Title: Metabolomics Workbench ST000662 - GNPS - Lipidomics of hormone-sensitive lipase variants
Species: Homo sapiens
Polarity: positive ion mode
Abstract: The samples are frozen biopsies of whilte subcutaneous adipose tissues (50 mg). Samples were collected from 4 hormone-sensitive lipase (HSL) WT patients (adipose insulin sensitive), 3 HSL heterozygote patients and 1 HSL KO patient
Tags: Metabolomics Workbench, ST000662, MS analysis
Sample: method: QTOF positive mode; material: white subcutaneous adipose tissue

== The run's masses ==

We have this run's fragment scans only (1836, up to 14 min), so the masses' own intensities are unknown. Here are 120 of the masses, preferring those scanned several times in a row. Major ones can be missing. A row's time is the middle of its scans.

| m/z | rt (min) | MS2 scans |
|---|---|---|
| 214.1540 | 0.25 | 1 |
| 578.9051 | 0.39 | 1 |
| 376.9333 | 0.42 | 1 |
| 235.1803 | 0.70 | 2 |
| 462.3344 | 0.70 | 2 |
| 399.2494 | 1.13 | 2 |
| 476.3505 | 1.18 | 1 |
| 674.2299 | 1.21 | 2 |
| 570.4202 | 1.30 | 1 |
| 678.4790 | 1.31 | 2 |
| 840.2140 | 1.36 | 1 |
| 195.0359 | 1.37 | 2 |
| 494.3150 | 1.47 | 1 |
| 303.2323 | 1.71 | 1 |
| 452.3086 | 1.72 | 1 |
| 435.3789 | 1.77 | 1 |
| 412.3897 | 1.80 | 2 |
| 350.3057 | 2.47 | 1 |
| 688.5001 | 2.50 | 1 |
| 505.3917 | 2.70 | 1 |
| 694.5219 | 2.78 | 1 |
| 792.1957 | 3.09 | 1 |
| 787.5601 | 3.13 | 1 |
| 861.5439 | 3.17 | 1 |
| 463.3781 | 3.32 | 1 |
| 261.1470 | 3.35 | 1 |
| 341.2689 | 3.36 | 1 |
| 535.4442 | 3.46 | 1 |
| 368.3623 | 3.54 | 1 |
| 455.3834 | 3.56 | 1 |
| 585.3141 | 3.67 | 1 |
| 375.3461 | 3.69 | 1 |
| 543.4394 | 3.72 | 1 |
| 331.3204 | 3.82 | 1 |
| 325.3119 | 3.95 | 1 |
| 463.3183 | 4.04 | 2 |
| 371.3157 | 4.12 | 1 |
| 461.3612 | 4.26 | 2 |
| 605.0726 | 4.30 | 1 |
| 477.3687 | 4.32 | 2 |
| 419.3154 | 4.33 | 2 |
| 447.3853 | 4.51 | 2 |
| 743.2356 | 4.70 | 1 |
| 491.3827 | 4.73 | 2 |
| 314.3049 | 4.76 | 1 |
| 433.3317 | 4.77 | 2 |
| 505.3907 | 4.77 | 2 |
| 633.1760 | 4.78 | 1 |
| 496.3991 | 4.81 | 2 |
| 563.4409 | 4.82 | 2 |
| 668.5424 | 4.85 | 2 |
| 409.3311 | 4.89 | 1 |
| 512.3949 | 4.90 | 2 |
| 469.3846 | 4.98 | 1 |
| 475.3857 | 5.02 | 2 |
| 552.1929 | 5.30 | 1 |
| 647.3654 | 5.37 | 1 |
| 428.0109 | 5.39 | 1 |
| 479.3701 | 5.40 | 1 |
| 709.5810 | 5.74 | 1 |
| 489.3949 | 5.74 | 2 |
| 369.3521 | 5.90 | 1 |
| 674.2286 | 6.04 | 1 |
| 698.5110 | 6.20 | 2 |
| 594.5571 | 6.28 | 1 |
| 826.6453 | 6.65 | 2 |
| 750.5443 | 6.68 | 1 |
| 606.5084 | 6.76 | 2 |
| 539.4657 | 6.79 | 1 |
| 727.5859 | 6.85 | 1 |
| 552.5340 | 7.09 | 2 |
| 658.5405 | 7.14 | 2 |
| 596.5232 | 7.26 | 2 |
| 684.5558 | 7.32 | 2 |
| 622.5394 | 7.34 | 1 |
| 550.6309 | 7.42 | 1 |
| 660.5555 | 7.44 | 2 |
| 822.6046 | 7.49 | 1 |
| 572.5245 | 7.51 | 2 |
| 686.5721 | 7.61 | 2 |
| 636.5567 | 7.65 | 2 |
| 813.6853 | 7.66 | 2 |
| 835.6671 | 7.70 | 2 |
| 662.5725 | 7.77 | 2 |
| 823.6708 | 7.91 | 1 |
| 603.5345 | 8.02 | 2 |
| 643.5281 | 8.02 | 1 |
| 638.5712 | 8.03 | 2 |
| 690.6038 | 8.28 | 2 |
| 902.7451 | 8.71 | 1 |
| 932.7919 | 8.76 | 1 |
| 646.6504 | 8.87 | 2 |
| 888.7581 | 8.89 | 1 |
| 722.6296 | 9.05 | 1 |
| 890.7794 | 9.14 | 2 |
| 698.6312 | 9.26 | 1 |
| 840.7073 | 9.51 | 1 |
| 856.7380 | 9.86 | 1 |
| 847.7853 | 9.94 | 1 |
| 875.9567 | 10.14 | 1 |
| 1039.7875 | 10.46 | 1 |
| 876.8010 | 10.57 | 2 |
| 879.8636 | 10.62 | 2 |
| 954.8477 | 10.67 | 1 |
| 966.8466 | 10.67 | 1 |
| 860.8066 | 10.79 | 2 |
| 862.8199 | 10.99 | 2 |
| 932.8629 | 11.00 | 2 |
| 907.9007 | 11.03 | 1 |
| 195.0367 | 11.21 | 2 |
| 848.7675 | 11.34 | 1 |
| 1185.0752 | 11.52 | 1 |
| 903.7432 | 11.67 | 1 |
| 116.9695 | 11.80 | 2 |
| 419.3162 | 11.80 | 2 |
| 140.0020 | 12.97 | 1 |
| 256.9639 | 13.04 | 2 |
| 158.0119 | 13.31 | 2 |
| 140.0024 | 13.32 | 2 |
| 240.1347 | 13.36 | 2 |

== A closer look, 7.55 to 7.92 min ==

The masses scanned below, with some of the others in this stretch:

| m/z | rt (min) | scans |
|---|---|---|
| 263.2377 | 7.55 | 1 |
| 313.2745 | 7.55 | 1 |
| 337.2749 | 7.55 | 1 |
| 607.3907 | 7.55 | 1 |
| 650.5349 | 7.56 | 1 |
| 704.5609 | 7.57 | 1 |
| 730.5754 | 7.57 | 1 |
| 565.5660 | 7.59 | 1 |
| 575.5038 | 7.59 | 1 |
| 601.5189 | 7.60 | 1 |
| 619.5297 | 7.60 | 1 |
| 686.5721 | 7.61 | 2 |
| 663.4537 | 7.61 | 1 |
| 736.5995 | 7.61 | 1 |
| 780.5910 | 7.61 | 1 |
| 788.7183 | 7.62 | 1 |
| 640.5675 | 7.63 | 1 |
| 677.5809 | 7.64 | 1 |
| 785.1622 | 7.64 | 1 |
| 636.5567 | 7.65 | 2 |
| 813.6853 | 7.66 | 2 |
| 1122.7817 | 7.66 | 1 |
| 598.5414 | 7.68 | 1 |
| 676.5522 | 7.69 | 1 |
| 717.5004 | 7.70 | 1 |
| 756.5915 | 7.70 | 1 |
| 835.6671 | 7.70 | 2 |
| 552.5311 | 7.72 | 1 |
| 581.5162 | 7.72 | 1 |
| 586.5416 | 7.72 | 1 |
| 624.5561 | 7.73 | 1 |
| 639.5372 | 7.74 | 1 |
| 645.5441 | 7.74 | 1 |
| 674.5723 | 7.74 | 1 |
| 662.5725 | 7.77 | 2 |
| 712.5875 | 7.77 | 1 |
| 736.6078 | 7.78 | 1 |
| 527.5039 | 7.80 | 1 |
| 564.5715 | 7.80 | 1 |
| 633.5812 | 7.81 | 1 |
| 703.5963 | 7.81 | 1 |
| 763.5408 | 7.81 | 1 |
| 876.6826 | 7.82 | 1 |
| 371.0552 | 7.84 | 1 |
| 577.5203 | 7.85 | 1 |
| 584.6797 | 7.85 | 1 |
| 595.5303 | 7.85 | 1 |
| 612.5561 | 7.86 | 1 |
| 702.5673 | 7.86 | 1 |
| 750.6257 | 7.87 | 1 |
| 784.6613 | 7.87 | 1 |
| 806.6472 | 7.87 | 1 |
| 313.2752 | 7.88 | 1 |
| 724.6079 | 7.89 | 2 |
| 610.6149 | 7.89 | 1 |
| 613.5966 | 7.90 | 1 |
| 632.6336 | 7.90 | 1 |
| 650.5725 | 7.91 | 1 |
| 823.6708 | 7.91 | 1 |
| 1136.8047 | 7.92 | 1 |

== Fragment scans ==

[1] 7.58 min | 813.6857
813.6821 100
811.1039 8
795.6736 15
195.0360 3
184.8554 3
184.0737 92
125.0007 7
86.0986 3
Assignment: [M+H]+ of SM 42:2;O2, C47H93N2O6P (rule-based lipid annotation).
Annotated peaks:
  125.0007 C2H6O4P+
  184.0737 C5H15NO4P+
  795.6736 C47H92N2O5P+ loss of H2O
  813.6821 C47H94N2O6P+ (precursor)

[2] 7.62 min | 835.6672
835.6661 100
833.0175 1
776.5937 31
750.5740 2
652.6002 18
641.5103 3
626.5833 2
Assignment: Comes out with scan 1, and together they fit one molecule, C47H93N2O6P, as [M+H]+ there and [M+Na]+ here. [M+Na]+ of SM 42:2;O2, C47H93N2O6P. (p = 0.94).
Annotated peaks:
  626.5833 C40H77NNaO2+
  652.6002 C42H79NNaO2+ loss of C5H14NO4P
  776.5937 C44H84NNaO6P+ loss of C3H9N
  835.6661 C47H93N2NaO6P+ (precursor)

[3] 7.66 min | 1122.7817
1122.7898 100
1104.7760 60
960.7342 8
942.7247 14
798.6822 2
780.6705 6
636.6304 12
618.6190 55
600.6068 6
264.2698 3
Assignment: Mass differences fit H2O to 1104.7760, C6H10O5 to 960.7342, C6H12O6 to 942.7247. No confident formula. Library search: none.

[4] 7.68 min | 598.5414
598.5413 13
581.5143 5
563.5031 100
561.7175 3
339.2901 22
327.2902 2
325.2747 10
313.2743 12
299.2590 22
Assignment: Level 3: DG 33:1 | C36H68O5 | [M+NH4]+.
Annotated peaks:
  299.2590 C18H35O3+
  313.2743 C19H37O3+
  325.2747 C20H37O3+
  339.2901 C21H39O3+
  563.5031 C36H67O4+ loss of H2O + NH3
  581.5143 C36H69O5+ loss of NH3
  598.5413 C36H72NO5+ (precursor)

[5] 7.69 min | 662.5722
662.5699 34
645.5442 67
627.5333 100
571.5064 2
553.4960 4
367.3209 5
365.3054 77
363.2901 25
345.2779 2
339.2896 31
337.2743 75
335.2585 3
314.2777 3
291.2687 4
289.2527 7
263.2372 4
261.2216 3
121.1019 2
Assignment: Level 3: DG 38:4 | C41H72O5 | [M+NH4]+.
Annotated peaks:
  289.2527 C20H33O+
  291.2687 C20H35O+
  337.2743 C21H37O3+
  339.2896 C21H39O3+
  363.2901 C23H39O3+
  365.3054 C23H41O3+
  367.3209 C23H43O3+
  627.5333 C41H71O4+ loss of H2O + NH3
  645.5442 C41H73O5+ loss of NH3
  662.5699 C41H76NO5+ (precursor)

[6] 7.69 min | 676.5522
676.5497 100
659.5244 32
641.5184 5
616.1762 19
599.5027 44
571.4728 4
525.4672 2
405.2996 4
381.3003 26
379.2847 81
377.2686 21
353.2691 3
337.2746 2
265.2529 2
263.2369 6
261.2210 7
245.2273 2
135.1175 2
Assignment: Best ion formula, uncertain: C41H74NO6+.
Annotated peaks:
  261.2210 C18H29O+
  263.2369 C18H31O+
  377.2686 C23H37O4+
  379.2847 C23H39O4+
  381.3003 C23H41O4+
  405.2996 C25H41O4+
  571.4728 C37H63O4+ loss of C4H11NO2
  599.5027 C39H67O4+ loss of C2H7NO2
  641.5184 C41H69O5+ loss of H2O + NH3
  659.5244 C41H71O6+ loss of NH3
  676.5497 C41H74NO6+ (precursor)

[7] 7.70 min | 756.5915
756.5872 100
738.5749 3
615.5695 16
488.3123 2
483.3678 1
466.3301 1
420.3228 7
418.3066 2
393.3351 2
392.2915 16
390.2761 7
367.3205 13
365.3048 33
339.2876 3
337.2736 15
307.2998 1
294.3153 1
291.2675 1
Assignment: [M+H]+ of PE O-38:3, C43H82NO7P. (p = 0.98).
Annotated peaks:
  337.2736 C21H37O3+
  365.3048 C23H41O3+
  367.3205 C23H43O3+
  390.2761 C20H41NO4P+
  392.2915 C20H43NO4P+
  393.3351 C25H45O3+
  420.3228 C22H47NO4P+
  488.3123 C25H47NO6P+
  615.5695 C41H75O3+ loss of C2H8NO4P
  756.5872 C43H83NO7P+ (precursor)

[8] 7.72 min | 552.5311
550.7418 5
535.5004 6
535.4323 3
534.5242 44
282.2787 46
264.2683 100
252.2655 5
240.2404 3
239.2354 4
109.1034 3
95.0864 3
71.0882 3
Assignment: Likely formula C35H69NO3 ([M+H]+, ion C35H70NO3+). (p = 0.96). Likely class: Sphingolipids.
Annotated peaks:
  264.2683 C18H34N+
  282.2787 C18H36NO+
  534.5242 C35H68NO2+ loss of H2O

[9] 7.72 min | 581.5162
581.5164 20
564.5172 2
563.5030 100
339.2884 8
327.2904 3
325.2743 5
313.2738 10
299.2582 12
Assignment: Elutes with scan 4, and the two masses fit one molecule, C36H68O5, as [M+NH4]+ there and [M+H]+ here. So this ion is probably C36H69O5+.
Annotated peaks:
  299.2582 C18H35O3+
  313.2738 C19H37O3+
  325.2743 C20H37O3+
  339.2884 C21H39O3+
  563.5030 C36H67O4+ loss of H2O
  581.5164 C36H69O5+ (precursor)

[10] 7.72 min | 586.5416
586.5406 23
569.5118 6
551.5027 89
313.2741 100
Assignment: Fragments are those of a diacylglycerol. Mass fits DG 16:0_16:0, C35H68O5, as [M+NH4]+.
Annotated peaks:
  313.2741 C19H37O3+
  551.5027 C35H67O4+ loss of H2O + NH3
  586.5406 C35H72NO5+ (precursor)

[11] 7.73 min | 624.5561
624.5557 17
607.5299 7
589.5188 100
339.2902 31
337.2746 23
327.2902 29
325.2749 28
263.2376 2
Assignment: Fragments are those of a diacylglycerol. Mass fits DG 35:2, C38H70O5, as [M+NH4]+.
Annotated peaks:
  325.2749 C20H37O3+
  327.2902 C20H39O3+
  337.2746 C21H37O3+
  339.2902 C21H39O3+
  589.5188 C38H69O4+ loss of H2O + NH3
  607.5299 C38H71O5+ loss of NH3
  624.5557 C38H74NO5+ (precursor)

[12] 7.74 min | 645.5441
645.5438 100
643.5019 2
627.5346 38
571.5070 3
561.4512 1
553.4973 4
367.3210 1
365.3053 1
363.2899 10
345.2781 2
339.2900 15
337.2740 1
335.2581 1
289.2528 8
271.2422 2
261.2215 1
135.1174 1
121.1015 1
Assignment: Appears at about the same time as scan 5, and together they fit one molecule, C41H72O5, as [M+NH4]+ there and [M+H]+ here. So this ion is probably C41H73O5+.
Annotated peaks:
  271.2422 C20H31+
  289.2528 C20H33O+
  339.2900 C21H39O3+
  345.2781 C23H37O2+
  363.2899 C23H39O3+
  553.4973 C38H65O2+ loss of C3H8O3
  571.5070 C38H67O3+ loss of C3H6O2
  627.5346 C41H71O4+ loss of H2O
  645.5438 C41H73O5+ (precursor)

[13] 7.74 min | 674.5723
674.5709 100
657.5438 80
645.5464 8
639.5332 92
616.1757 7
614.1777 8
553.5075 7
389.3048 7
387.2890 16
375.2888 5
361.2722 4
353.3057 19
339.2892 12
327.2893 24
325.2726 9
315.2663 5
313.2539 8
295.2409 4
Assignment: Fragments are those of a diacylglycerol. Mass fits DG 39:5, C42H72O5, as [M+NH4]+.
Annotated peaks:
  313.2539 C22H33O+
  327.2893 C20H39O3+
  339.2892 C21H39O3+
  353.3057 C22H41O3+
  375.2888 C24H39O3+
  387.2890 C25H39O3+
  389.3048 C25H41O3+
  639.5332 C42H71O4+ loss of H2O + NH3
  645.5464 C41H73O5+ loss of CH3N
  657.5438 C42H73O5+ loss of NH3
  674.5709 C42H76NO5+ (precursor)

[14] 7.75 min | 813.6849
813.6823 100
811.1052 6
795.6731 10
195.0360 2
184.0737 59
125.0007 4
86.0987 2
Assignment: Lipid: SM 42:2;O2 (C47H93N2O6P, [M+H]+).
Annotated peaks:
  125.0007 C2H6O4P+
  184.0737 C5H15NO4P+
  795.6731 C47H92N2O5P+ loss of H2O
  813.6823 C47H94N2O6P+ (precursor)

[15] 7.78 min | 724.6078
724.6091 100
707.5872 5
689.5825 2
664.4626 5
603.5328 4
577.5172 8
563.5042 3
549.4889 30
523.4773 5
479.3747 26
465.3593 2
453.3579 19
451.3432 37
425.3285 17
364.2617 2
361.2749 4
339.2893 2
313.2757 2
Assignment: Best ion formula, uncertain: C43H82NO7+.
Annotated peaks:
  313.2757 C19H37O3+
  339.2893 C21H39O3+
  361.2749 C23H37O3+
  425.3285 C25H45O5+
  451.3432 C27H47O5+
  453.3579 C27H49O5+
  465.3593 C28H49O5+
  479.3747 C29H51O5+
  549.4889 C35H65O4+ loss of C8H17NO3
  563.5042 C36H67O4+ loss of C7H15NO3
  577.5172 C37H69O4+ loss of C6H13NO3
  603.5328 C39H71O4+ loss of C4H11NO3
  707.5872 C43H79O7+ loss of NH3
  724.6091 C43H82NO7+ (precursor)

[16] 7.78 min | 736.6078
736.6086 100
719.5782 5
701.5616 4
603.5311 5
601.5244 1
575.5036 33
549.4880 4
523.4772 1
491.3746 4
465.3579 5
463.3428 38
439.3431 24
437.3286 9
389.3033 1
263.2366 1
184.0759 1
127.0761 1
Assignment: Best ion formula, uncertain: C44H82NO7+. (p = 0.61).
Annotated peaks:
  437.3286 C26H45O5+
  439.3431 C26H47O5+
  463.3428 C28H47O5+
  465.3579 C28H49O5+
  491.3746 C30H51O5+
  549.4880 C35H65O4+ loss of C9H17NO3
  575.5036 C37H67O4+ loss of C7H15NO3
  736.6086 C44H82NO7+ (precursor)
Possible structures for C44H78O7 [M+NH4]+ (probability):
  CCC=CCCCCOC(CCCCC(=O)OCC(CO)COC(=O)CCCCCCCC=CCC=CCCCCC)OCCCCC=CCC 15%
  CCCCCC=CCC=CCCCCCCCC(=O)OCC(CO)COC(=O)CCC(OCCC=CCCCCC)OCCC=CCCCCC 13%
  something else 72%

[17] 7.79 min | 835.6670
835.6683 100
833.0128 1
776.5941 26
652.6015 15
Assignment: This mass peaks at the same time as that of scan 1, and together they fit one molecule, C47H93N2O6P, as [M+H]+ there and [M+Na]+ here. Probably SM 42:2;O2, C47H93N2O6P, as [M+Na]+. (p = 0.84).
Annotated peaks:
  776.5941 C44H84NNaO6P+ loss of C3H9N
  835.6683 C47H93N2NaO6P+ (precursor)

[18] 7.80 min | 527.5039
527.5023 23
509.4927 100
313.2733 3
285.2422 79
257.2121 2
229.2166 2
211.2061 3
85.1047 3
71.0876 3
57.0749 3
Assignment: Ion formula C33H67O4+; adduct and structure open. (p = 0.98). Likely class: Glycerolipids.
Annotated peaks:
  285.2422 C17H33O3+
  509.4927 C33H65O3+ loss of H2O
  527.5023 C33H67O4+ (precursor)

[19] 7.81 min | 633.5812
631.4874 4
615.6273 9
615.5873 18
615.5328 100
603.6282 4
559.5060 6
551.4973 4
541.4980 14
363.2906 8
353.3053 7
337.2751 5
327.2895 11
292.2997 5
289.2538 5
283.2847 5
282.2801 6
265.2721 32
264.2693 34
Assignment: Best ion formula, uncertain: C41H77O4+.

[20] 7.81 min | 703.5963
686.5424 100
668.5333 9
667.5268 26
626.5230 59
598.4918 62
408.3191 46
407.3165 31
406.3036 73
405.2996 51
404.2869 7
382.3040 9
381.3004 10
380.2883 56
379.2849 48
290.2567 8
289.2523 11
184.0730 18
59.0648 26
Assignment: Best ion formula, uncertain: C43H79N2O5+. This ion alone may not settle the call.

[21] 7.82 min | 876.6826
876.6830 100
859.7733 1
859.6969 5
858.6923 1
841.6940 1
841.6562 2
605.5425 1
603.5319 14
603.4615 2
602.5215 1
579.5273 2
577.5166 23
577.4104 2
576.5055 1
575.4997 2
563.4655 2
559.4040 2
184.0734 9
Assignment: Best ion formula, uncertain: C52H95NO7P+.

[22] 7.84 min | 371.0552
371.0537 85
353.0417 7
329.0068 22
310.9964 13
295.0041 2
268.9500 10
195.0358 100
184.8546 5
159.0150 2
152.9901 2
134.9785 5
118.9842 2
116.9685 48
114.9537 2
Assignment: Likely metal adduct ion. (p = 0.78)

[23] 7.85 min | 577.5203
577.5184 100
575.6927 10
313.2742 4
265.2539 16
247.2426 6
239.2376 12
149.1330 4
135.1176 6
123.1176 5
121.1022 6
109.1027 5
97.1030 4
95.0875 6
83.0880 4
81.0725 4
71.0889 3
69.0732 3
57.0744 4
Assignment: By mass alone: 149.1330 C11H17+, 135.1176 C10H15+, 123.1176 C9H15+, 121.1022 C9H13+. No confident formula. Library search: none.

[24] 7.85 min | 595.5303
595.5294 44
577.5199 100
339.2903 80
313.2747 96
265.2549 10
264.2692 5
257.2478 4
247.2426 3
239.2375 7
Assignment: Best ion formula, uncertain: C37H71O5+.
Annotated peaks:
  239.2375 C16H31O+
  313.2747 C19H37O3+
  339.2903 C21H39O3+
  577.5199 C37H69O4+ loss of H2O
  595.5294 C37H71O5+ (precursor)

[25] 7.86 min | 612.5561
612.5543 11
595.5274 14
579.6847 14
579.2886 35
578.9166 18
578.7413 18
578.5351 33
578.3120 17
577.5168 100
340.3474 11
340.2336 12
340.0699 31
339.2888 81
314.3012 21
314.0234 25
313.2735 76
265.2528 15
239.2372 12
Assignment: Ion formula C37H74NO5+; adduct and structure open.

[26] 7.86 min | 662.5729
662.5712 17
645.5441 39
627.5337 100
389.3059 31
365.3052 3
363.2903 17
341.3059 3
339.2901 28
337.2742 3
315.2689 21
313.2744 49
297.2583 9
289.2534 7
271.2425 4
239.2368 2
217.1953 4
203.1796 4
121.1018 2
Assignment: Fragments are those of a diacylglycerol. Mass fits DG 38:4, C41H72O5, as [M+NH4]+.
Annotated peaks:
  289.2534 C20H33O+
  297.2583 C22H33+
  313.2744 C19H37O3+
  315.2689 C22H35O+
  339.2901 C21H39O3+
  363.2903 C23H39O3+
  389.3059 C25H41O3+
  627.5337 C41H71O4+ loss of H2O + NH3
  645.5441 C41H73O5+ loss of NH3
  662.5712 C41H76NO5+ (precursor)

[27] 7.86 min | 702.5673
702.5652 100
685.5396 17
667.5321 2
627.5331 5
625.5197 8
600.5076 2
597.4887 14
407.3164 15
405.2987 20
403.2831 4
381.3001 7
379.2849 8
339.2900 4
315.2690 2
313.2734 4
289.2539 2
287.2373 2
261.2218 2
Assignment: Likely formula C43H72O6 ([M+NH4]+, ion C43H76NO6+). (p = 0.92). Likely class: Glycerolipids.
Annotated peaks:
  261.2218 C18H29O+
  287.2373 C20H31O+
  289.2539 C20H33O+
  313.2734 C19H37O3+
  315.2690 C22H35O+
  339.2900 C21H39O3+
  379.2849 C23H39O4+
  381.3001 C23H41O4+
  403.2831 C25H39O4+
  405.2987 C25H41O4+
  407.3164 C25H43O4+
  597.4887 C39H65O4+ loss of C4H11NO2
  625.5197 C41H69O4+ loss of C2H7NO2
  627.5331 C41H71O4+ loss of C2H5NO2
  667.5321 C43H71O5+ loss of H2O + NH3
  685.5396 C43H73O6+ loss of NH3
  702.5652 C43H76NO6+ (precursor)

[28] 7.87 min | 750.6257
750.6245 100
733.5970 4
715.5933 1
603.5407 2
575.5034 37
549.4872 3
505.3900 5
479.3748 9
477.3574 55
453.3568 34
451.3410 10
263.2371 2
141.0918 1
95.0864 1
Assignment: Best ion formula, uncertain: C45H84NO7+.
Annotated peaks:
  451.3410 C27H47O5+
  453.3568 C27H49O5+
  477.3574 C29H49O5+
  479.3748 C29H51O5+
  505.3900 C31H53O5+
  549.4872 C35H65O4+
  575.5034 C37H67O4+ loss of C8H17NO3
  733.5970 C45H81O7+ loss of NH3
  750.6245 C45H84NO7+ (precursor)

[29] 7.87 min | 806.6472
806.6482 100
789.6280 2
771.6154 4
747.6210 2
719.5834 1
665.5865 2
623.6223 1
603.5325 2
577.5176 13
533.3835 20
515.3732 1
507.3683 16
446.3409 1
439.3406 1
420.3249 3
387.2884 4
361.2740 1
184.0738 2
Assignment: [M+Na]+ of HexCer 40:1;O2, C46H89NO8. This ion alone may not settle the call. (p = 0.91).
Annotated peaks:
  507.3683 C28H52NaO6+
  533.3835 C30H54NaO6+
  603.5325 C37H72NaO4+
  806.6482 C46H89NNaO8+ (precursor)

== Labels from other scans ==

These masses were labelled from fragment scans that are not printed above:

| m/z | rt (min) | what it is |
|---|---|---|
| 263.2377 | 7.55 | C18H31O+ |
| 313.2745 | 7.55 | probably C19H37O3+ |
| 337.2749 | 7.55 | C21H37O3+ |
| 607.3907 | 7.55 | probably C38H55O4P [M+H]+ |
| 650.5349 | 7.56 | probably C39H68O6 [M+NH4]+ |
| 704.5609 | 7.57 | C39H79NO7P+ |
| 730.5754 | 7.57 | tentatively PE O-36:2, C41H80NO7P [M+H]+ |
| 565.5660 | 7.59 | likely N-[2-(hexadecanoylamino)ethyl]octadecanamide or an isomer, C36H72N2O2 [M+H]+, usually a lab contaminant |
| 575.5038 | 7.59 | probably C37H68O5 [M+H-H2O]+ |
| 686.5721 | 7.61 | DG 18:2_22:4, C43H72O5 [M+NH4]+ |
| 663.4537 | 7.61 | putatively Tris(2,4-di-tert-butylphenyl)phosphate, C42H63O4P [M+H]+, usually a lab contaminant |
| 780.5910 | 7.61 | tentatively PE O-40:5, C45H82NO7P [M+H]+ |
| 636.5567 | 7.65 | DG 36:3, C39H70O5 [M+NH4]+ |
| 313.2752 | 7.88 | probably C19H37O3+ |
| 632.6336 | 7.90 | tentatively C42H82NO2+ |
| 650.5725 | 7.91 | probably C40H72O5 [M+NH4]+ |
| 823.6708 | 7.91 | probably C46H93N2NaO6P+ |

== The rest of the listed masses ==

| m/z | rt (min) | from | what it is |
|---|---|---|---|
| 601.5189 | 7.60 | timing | probably [M+H-H2O]+ of the molecule that gives 636.5567 (DG 36:3) |
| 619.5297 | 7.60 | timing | probably [M+H]+ of the molecule that gives 636.5567 (DG 36:3) |
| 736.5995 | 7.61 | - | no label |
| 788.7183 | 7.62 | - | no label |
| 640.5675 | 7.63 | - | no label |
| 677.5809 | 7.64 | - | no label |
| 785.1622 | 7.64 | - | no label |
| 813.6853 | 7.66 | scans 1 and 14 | SM 42:2;O2, C47H93N2O6P [M+H]+ |
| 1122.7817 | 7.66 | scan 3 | no label |
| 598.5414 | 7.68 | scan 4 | DG 33:1, C36H68O5 [M+NH4]+ |
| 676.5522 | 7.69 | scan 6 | tentatively C41H74NO6+ |
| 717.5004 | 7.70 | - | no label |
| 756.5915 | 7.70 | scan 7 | PE O-38:3, C43H82NO7P [M+H]+ |
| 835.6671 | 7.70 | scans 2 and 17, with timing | probably [M+Na]+ of the molecule that gives 813.6853 (SM 42:2;O2) |
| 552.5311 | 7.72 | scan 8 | probably C35H69NO3 [M+H]+ |
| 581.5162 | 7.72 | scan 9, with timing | probably [M+H]+ of the molecule that gives 598.5414 (DG 33:1) |
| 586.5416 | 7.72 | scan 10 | DG 16:0_16:0, C35H68O5 [M+NH4]+ |
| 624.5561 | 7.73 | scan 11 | DG 35:2, C38H70O5 [M+NH4]+ |
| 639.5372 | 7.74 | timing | probably [M+H-H2O]+ of the molecule that gives 674.5723 (DG 39:5) |
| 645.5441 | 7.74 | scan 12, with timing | probably [M+H]+ of the molecule that gives 662.5725 (DG 38:4) |
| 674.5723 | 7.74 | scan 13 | DG 39:5, C42H72O5 [M+NH4]+ |
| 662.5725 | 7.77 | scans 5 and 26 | DG 38:4, C41H72O5 [M+NH4]+ |
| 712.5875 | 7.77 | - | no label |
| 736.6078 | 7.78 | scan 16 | tentatively C44H82NO7+ |
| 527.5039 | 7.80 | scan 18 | C33H67O4+ |
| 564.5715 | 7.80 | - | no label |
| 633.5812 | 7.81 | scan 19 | tentatively C41H77O4+ |
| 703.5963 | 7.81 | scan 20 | tentatively C43H79N2O5+ |
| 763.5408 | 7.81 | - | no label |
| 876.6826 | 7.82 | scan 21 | tentatively C52H95NO7P+ |
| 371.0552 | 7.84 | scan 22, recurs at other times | probably a metal adduct ion (perhaps background, or a peak's tail) |
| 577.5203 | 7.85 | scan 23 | no label |
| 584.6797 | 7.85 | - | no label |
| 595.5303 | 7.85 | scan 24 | tentatively C37H71O5+ |
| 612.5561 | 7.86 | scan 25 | probably C37H74NO5+ |
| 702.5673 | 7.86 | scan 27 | probably C43H72O6 [M+NH4]+ |
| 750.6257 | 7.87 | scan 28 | tentatively C45H84NO7+ |
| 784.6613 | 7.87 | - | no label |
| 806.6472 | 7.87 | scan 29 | likely HexCer 40:1;O2, C46H89NO8 [M+Na]+ |
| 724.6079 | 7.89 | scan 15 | tentatively C43H82NO7+ |
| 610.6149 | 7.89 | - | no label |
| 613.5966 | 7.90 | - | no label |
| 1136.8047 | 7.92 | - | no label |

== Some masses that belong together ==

- At 7.65 min, 3 masses probably come from one molecule, DG 36:3 (C39H70O5): 636.5567 [M+NH4]+, 619.5297 [M+H]+ and 601.5189 [M+H-H2O]+.
- At 7.66 min, 2 masses probably come from one molecule, SM 42:2;O2 (C47H93N2O6P): 813.6853 [M+H]+ and 835.6671 [M+Na]+.
- At 7.68 min, 2 masses probably come from one molecule, DG 33:1 (C36H68O5): 598.5414 [M+NH4]+ and 581.5162 [M+H]+.
- At 7.74 min, 2 masses probably come from one molecule, DG 39:5 (C42H72O5): 674.5723 [M+NH4]+ and 639.5372 [M+H-H2O]+.
- At 7.77 min, 2 masses probably come from one molecule, DG 38:4 (C41H72O5): 662.5725 [M+NH4]+ and 645.5441 [M+H]+.